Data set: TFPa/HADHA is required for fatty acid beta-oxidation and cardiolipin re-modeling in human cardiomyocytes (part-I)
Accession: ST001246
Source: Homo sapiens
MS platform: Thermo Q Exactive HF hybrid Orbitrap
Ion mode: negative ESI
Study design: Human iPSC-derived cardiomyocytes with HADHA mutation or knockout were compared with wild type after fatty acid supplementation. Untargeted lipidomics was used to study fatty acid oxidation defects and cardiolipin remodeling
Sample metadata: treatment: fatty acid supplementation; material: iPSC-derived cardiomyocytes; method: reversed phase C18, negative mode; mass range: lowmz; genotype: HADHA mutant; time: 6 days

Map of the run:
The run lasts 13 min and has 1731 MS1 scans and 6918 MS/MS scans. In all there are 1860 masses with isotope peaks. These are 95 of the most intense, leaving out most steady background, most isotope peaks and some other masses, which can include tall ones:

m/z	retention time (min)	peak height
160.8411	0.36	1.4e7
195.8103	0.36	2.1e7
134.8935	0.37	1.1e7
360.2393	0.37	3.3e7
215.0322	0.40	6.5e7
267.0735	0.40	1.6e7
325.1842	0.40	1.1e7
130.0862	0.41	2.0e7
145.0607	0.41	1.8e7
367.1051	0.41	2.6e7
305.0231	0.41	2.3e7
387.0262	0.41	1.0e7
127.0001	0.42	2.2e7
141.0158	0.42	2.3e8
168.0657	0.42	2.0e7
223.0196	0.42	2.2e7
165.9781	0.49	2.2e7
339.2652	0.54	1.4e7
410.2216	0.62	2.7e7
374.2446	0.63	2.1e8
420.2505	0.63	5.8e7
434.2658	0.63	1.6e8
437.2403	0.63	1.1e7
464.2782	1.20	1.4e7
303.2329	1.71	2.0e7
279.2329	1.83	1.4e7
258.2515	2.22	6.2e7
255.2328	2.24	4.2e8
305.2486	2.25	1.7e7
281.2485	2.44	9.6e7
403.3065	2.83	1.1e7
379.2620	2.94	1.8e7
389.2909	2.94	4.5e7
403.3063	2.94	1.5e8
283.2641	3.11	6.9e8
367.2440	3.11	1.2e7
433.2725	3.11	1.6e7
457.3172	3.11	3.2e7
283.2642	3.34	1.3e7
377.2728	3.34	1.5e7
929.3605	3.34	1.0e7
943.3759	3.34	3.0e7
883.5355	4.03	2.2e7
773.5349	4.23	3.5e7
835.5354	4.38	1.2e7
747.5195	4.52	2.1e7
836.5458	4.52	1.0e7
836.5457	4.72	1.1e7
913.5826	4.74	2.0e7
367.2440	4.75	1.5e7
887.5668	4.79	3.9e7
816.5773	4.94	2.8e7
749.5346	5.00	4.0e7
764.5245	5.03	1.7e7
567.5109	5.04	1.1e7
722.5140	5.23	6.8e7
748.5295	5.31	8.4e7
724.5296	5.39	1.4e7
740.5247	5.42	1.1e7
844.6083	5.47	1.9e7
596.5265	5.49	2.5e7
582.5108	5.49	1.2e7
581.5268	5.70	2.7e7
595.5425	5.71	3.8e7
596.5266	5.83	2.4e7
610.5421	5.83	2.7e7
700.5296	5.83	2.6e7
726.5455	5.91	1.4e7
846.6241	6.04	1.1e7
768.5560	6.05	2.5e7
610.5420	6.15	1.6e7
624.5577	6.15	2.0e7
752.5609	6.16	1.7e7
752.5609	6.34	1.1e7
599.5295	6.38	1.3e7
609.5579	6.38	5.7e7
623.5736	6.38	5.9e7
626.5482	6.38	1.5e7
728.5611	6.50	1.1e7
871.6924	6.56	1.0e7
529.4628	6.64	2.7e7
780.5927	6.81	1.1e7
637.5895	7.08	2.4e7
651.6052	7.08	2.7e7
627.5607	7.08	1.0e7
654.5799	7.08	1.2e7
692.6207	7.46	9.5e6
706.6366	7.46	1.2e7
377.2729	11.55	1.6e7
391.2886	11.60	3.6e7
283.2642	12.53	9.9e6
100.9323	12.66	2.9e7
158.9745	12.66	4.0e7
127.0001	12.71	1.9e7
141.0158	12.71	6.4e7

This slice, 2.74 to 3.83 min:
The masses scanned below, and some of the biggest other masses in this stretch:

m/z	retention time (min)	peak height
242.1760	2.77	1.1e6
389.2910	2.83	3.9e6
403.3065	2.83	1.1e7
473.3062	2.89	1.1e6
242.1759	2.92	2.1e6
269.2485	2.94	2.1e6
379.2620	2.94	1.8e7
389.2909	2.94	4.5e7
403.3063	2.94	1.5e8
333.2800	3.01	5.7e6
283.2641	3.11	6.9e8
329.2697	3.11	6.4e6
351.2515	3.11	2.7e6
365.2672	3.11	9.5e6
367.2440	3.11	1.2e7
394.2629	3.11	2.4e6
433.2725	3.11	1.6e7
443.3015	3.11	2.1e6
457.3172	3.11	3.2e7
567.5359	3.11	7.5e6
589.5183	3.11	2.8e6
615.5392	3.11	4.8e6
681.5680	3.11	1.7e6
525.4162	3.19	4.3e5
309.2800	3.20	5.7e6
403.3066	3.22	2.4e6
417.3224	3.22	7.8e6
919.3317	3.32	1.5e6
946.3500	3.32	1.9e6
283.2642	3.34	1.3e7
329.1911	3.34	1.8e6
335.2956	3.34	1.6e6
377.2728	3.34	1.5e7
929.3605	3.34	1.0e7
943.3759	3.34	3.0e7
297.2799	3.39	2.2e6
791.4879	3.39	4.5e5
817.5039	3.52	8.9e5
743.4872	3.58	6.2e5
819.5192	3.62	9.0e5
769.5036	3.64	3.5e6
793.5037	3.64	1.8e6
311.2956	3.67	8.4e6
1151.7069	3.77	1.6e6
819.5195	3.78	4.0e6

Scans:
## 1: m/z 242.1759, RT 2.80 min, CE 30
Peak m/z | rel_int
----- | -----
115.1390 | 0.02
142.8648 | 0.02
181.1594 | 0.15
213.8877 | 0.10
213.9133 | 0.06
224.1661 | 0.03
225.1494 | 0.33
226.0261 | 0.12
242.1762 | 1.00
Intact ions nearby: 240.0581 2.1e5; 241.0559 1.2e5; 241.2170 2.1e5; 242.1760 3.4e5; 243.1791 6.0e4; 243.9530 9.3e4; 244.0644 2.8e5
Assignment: Likely formula C13H25NO3 ([M-H]-, ion C13H24NO3-). Confidence 0.95.
Possible structures for C13H25NO3 [M-H]- (probability): 13-amino-13-oxotridecanoic acid, NC(=O)CCCCCCCCCCCC(=O)O (in silico), p=0.16 | other, p=0.84

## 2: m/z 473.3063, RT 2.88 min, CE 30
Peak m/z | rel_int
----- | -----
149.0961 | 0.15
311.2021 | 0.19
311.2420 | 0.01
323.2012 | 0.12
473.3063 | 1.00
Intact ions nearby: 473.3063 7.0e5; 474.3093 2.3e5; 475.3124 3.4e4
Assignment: Fragment formulas: 323.2012 C22H27O2-, 311.2021 C21H27O2-. Composition C32H41O3-; not identified further. Confidence 0.98. Likely class: Benzene and substituted derivatives.

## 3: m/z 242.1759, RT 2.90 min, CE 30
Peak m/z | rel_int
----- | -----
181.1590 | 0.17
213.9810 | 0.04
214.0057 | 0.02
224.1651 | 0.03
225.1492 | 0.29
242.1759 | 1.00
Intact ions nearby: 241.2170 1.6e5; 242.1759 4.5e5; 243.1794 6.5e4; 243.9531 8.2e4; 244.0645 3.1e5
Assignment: Likely formula C13H25NO3 ([M-H]-, ion C13H24NO3-). Confidence 0.99. Likely class: Fatty Acyls.
Possible structures for C13H25NO3 [M-H]- (probability): 13-amino-13-oxotridecanoic acid, NC(=O)CCCCCCCCCCCC(=O)O (in silico), p=0.17 | other, p=0.83

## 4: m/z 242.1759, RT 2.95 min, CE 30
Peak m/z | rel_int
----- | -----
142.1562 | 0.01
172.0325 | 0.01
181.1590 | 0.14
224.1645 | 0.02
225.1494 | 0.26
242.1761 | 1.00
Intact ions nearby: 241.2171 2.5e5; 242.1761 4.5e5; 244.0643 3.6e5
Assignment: Likely formula C13H25NO3 ([M-H]-, ion C13H24NO3-). Confidence 1.00. Likely class: Fatty Acyls.
Possible structures for C13H25NO3 [M-H]- (probability): 13-amino-13-oxotridecanoic acid, NC(=O)CCCCCCCCCCCC(=O)O (in silico), p=0.17 | other, p=0.83

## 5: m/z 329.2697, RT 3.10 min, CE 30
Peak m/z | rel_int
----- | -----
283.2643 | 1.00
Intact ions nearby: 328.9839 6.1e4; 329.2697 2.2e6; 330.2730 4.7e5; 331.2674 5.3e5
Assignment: Composition C19H37O4-; not identified further. Confidence 0.95. Likely class: Fatty Acyls.

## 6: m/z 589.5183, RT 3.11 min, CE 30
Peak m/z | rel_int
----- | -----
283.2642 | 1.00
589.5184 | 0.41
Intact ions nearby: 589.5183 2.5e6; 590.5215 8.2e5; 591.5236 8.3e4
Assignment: Comes out with scan 5, and together they fit one molecule, C18H36O2, as [M+HCOO]- there and [2M+Na-2H]- here. That would make the ion C36H70NaO4-.

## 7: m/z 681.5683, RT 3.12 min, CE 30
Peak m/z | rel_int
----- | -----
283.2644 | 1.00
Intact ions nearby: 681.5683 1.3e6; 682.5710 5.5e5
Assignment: Best ion formula, uncertain: C41H77O7-. Confidence 0.73. Likely class: Fatty Acyls.

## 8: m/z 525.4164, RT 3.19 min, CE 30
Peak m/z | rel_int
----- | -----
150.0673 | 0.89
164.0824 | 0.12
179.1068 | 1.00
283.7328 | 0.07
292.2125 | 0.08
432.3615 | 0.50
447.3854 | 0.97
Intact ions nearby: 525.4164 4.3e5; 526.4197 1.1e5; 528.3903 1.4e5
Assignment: Ranked ion formulas (unconfirmed): C25H58N4O5P-, score 0.45.

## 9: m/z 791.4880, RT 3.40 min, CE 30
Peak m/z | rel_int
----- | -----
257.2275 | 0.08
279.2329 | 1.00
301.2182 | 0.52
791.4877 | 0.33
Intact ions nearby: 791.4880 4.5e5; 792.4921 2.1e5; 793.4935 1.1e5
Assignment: Assigned product ions: 301.2182 C20H29O2-, 279.2329 C18H31O2-. phosphatidylglycerol (or its isomer BMP); PG 18:2_20:5; C44H73O10P; [M-H]-. Chain lengths come from the fragments; sn-positions and double-bond positions are open.

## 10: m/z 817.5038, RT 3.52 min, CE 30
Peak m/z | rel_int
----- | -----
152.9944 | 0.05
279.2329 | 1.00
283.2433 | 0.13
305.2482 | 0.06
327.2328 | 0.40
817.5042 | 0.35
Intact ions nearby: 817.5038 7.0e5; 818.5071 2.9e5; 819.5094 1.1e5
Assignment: Fragment formulas: 327.2328 C22H31O2-, 305.2482 C20H33O2-, 283.2433 C21H31-, 279.2329 C18H31O2-. Lipid: PG 18:2_22:6 (C46H75O10P, [M-H]-).

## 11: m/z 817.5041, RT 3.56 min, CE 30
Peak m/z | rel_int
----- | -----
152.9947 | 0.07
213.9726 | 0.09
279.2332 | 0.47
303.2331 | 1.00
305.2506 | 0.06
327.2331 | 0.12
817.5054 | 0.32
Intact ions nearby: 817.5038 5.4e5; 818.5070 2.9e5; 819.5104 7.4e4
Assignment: The fragments point to phosphatidylglycerol (or its isomer BMP): PG 20:4_20:4, C46H75O10P, [M-H]-. Chain lengths come from the fragments; sn-positions and double-bond positions are open.

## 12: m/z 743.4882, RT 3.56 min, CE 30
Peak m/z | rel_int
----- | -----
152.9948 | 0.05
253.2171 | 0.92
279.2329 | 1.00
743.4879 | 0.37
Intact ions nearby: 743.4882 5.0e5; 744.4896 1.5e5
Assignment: Level 3: PG 16:1_18:2 | C40H73O10P | [M-H]-. Chain lengths come from the fragments; sn-positions and double-bond positions are open.

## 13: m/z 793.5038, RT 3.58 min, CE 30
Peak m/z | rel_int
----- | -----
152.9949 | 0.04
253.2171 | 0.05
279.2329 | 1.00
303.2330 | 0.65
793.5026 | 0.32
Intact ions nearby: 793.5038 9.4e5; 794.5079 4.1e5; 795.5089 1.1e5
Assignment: Fragment formulas: 303.2330 C20H31O2-, 279.2329 C18H31O2-, 253.2171 C16H29O2-, 152.9949 C3H6O5P-. phosphatidylglycerol (or its isomer BMP); PG 18:2_20:4; C44H75O10P; [M-H]-.

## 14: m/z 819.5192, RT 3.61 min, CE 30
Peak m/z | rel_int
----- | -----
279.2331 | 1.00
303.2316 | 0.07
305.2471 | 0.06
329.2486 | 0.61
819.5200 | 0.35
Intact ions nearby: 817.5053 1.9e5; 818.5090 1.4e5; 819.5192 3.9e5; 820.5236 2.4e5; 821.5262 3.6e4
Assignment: Assigned product ions: 329.2486 C22H33O2-, 279.2331 C18H31O2-. Level 3: PG 18:2_22:5 | C46H77O10P | [M-H]-.

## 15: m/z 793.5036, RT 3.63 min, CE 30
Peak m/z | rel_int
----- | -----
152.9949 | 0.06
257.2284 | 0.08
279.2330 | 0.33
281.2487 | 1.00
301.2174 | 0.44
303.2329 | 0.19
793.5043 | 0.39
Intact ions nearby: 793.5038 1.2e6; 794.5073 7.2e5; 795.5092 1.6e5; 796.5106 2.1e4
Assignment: phosphatidylglycerol (or its isomer BMP); PG 38:6; C44H75O10P; [M-H]-. Sum composition; the individual chains are not resolved.

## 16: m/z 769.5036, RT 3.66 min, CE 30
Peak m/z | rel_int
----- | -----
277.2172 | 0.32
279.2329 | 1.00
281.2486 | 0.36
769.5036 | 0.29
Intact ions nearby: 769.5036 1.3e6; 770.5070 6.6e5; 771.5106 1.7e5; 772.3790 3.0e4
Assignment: Lipid: PG 18:2_18:2 (C42H75O10P, [M-H]-).

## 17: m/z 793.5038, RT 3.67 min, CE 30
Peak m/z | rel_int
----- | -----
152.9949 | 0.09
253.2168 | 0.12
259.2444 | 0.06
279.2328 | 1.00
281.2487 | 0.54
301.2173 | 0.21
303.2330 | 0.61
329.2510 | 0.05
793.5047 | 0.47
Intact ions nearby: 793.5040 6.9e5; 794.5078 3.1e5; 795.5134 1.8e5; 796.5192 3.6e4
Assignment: Assigned product ions: 303.2330 C20H31O2-, 301.2173 C20H29O2-, 281.2487 C18H33O2-, 279.2328 C18H31O2-, 253.2168 C16H29O2-, 152.9949 C3H6O5P-. Fragments are those of a phosphatidylglycerol (or its isomer BMP). Mass fits PG 38:6, C44H75O10P, as [M-H]-.

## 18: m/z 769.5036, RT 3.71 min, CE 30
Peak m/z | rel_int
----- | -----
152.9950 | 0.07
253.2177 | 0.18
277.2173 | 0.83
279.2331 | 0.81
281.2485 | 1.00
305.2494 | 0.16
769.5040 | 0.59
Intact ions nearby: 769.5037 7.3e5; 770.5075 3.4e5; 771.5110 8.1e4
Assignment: Peaks explained: 281.2485 C18H33O2-, 279.2331 C18H31O2-, 277.2173 C18H29O2-, 253.2177 C16H29O2-. [M-H]- of PG 36:4, C42H75O10P (rule-based lipid annotation).

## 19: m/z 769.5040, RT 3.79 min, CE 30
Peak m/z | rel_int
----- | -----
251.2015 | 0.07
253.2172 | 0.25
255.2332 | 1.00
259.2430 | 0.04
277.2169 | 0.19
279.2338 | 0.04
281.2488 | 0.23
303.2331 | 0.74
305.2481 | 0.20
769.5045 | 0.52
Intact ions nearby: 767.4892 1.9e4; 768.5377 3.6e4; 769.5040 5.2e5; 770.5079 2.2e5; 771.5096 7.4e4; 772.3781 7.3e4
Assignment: Fragment formulas: 303.2331 C20H31O2-, 281.2488 C18H33O2-, 255.2332 C16H31O2-, 253.2172 C16H29O2-. Level 3: PG 16:0_20:4 | C42H75O10P | [M-H]-.

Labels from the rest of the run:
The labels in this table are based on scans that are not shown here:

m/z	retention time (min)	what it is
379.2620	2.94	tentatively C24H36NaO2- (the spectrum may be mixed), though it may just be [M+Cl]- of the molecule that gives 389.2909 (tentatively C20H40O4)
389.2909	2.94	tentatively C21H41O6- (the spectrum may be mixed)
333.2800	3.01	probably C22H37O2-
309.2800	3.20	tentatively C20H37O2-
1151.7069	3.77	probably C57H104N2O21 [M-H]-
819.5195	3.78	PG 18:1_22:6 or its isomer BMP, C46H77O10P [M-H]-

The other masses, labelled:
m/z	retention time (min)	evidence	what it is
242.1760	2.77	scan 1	probably C13H25NO3 [M-H]-
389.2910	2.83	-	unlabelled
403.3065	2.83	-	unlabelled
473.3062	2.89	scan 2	C32H41O3-
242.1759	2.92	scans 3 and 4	probably C13H25NO3 [M-H]-
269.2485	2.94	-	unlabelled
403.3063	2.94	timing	probably [M+CH3COO]- of the molecule that gives 389.2909 (tentatively C20H40O4)
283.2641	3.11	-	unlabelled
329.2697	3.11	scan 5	C19H37O4-, which with 351.2515, 365.2672, 567.5359 and 589.5183 fits [M+HCOO]- of C18H36O2
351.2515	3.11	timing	probably [M-H+HCOONa]- of the molecule that gives 329.2697 (C18H36O2)
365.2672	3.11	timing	probably [M-H+CH3COONa]- of the molecule that gives 329.2697 (C18H36O2)
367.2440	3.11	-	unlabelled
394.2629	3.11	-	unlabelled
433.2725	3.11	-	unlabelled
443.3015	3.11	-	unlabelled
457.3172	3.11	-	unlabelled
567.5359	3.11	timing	probably [2M-H]- of the molecule that gives 329.2697 (C18H36O2)
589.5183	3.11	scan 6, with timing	probably [2M+Na-2H]- of the molecule that gives 329.2697 (C18H36O2)
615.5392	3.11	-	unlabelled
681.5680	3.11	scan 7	tentatively C41H77O7-
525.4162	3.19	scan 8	unlabelled
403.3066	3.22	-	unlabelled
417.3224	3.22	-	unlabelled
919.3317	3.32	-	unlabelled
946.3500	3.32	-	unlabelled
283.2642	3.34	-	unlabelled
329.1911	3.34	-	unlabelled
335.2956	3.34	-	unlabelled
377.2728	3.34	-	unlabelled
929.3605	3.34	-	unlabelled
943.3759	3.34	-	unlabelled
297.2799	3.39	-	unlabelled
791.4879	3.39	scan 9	PG 18:2_20:5 or its isomer BMP, C44H73O10P [M-H]-
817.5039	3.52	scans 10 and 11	PG 18:2_22:6 or its isomer BMP, C46H75O10P [M-H]-
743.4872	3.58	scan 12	PG 16:1_18:2 or its isomer BMP, C40H73O10P [M-H]-
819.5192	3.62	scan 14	PG 18:2_22:5 or its isomer BMP, C46H77O10P [M-H]-
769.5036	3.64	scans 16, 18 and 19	PG 18:2_18:2 or its isomer BMP, C42H75O10P [M-H]-
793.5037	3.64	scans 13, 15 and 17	PG 18:2_20:4 or its isomer BMP, C44H75O10P [M-H]-
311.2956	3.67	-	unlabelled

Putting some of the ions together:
- At 2.94 min, 2 masses probably come from one molecule, C20H40O4: 389.2909 [M+HCOO]- and 403.3063 [M+CH3COO]-.
- At 3.11 min, 5 masses probably come from one molecule, C18H36O2: 329.2697 [M+HCOO]-, 351.2515 [M-H+HCOONa]-, 365.2672 [M-H+CH3COONa]-, 567.5359 [2M-H]- and 589.5183 [2M+Na-2H]-.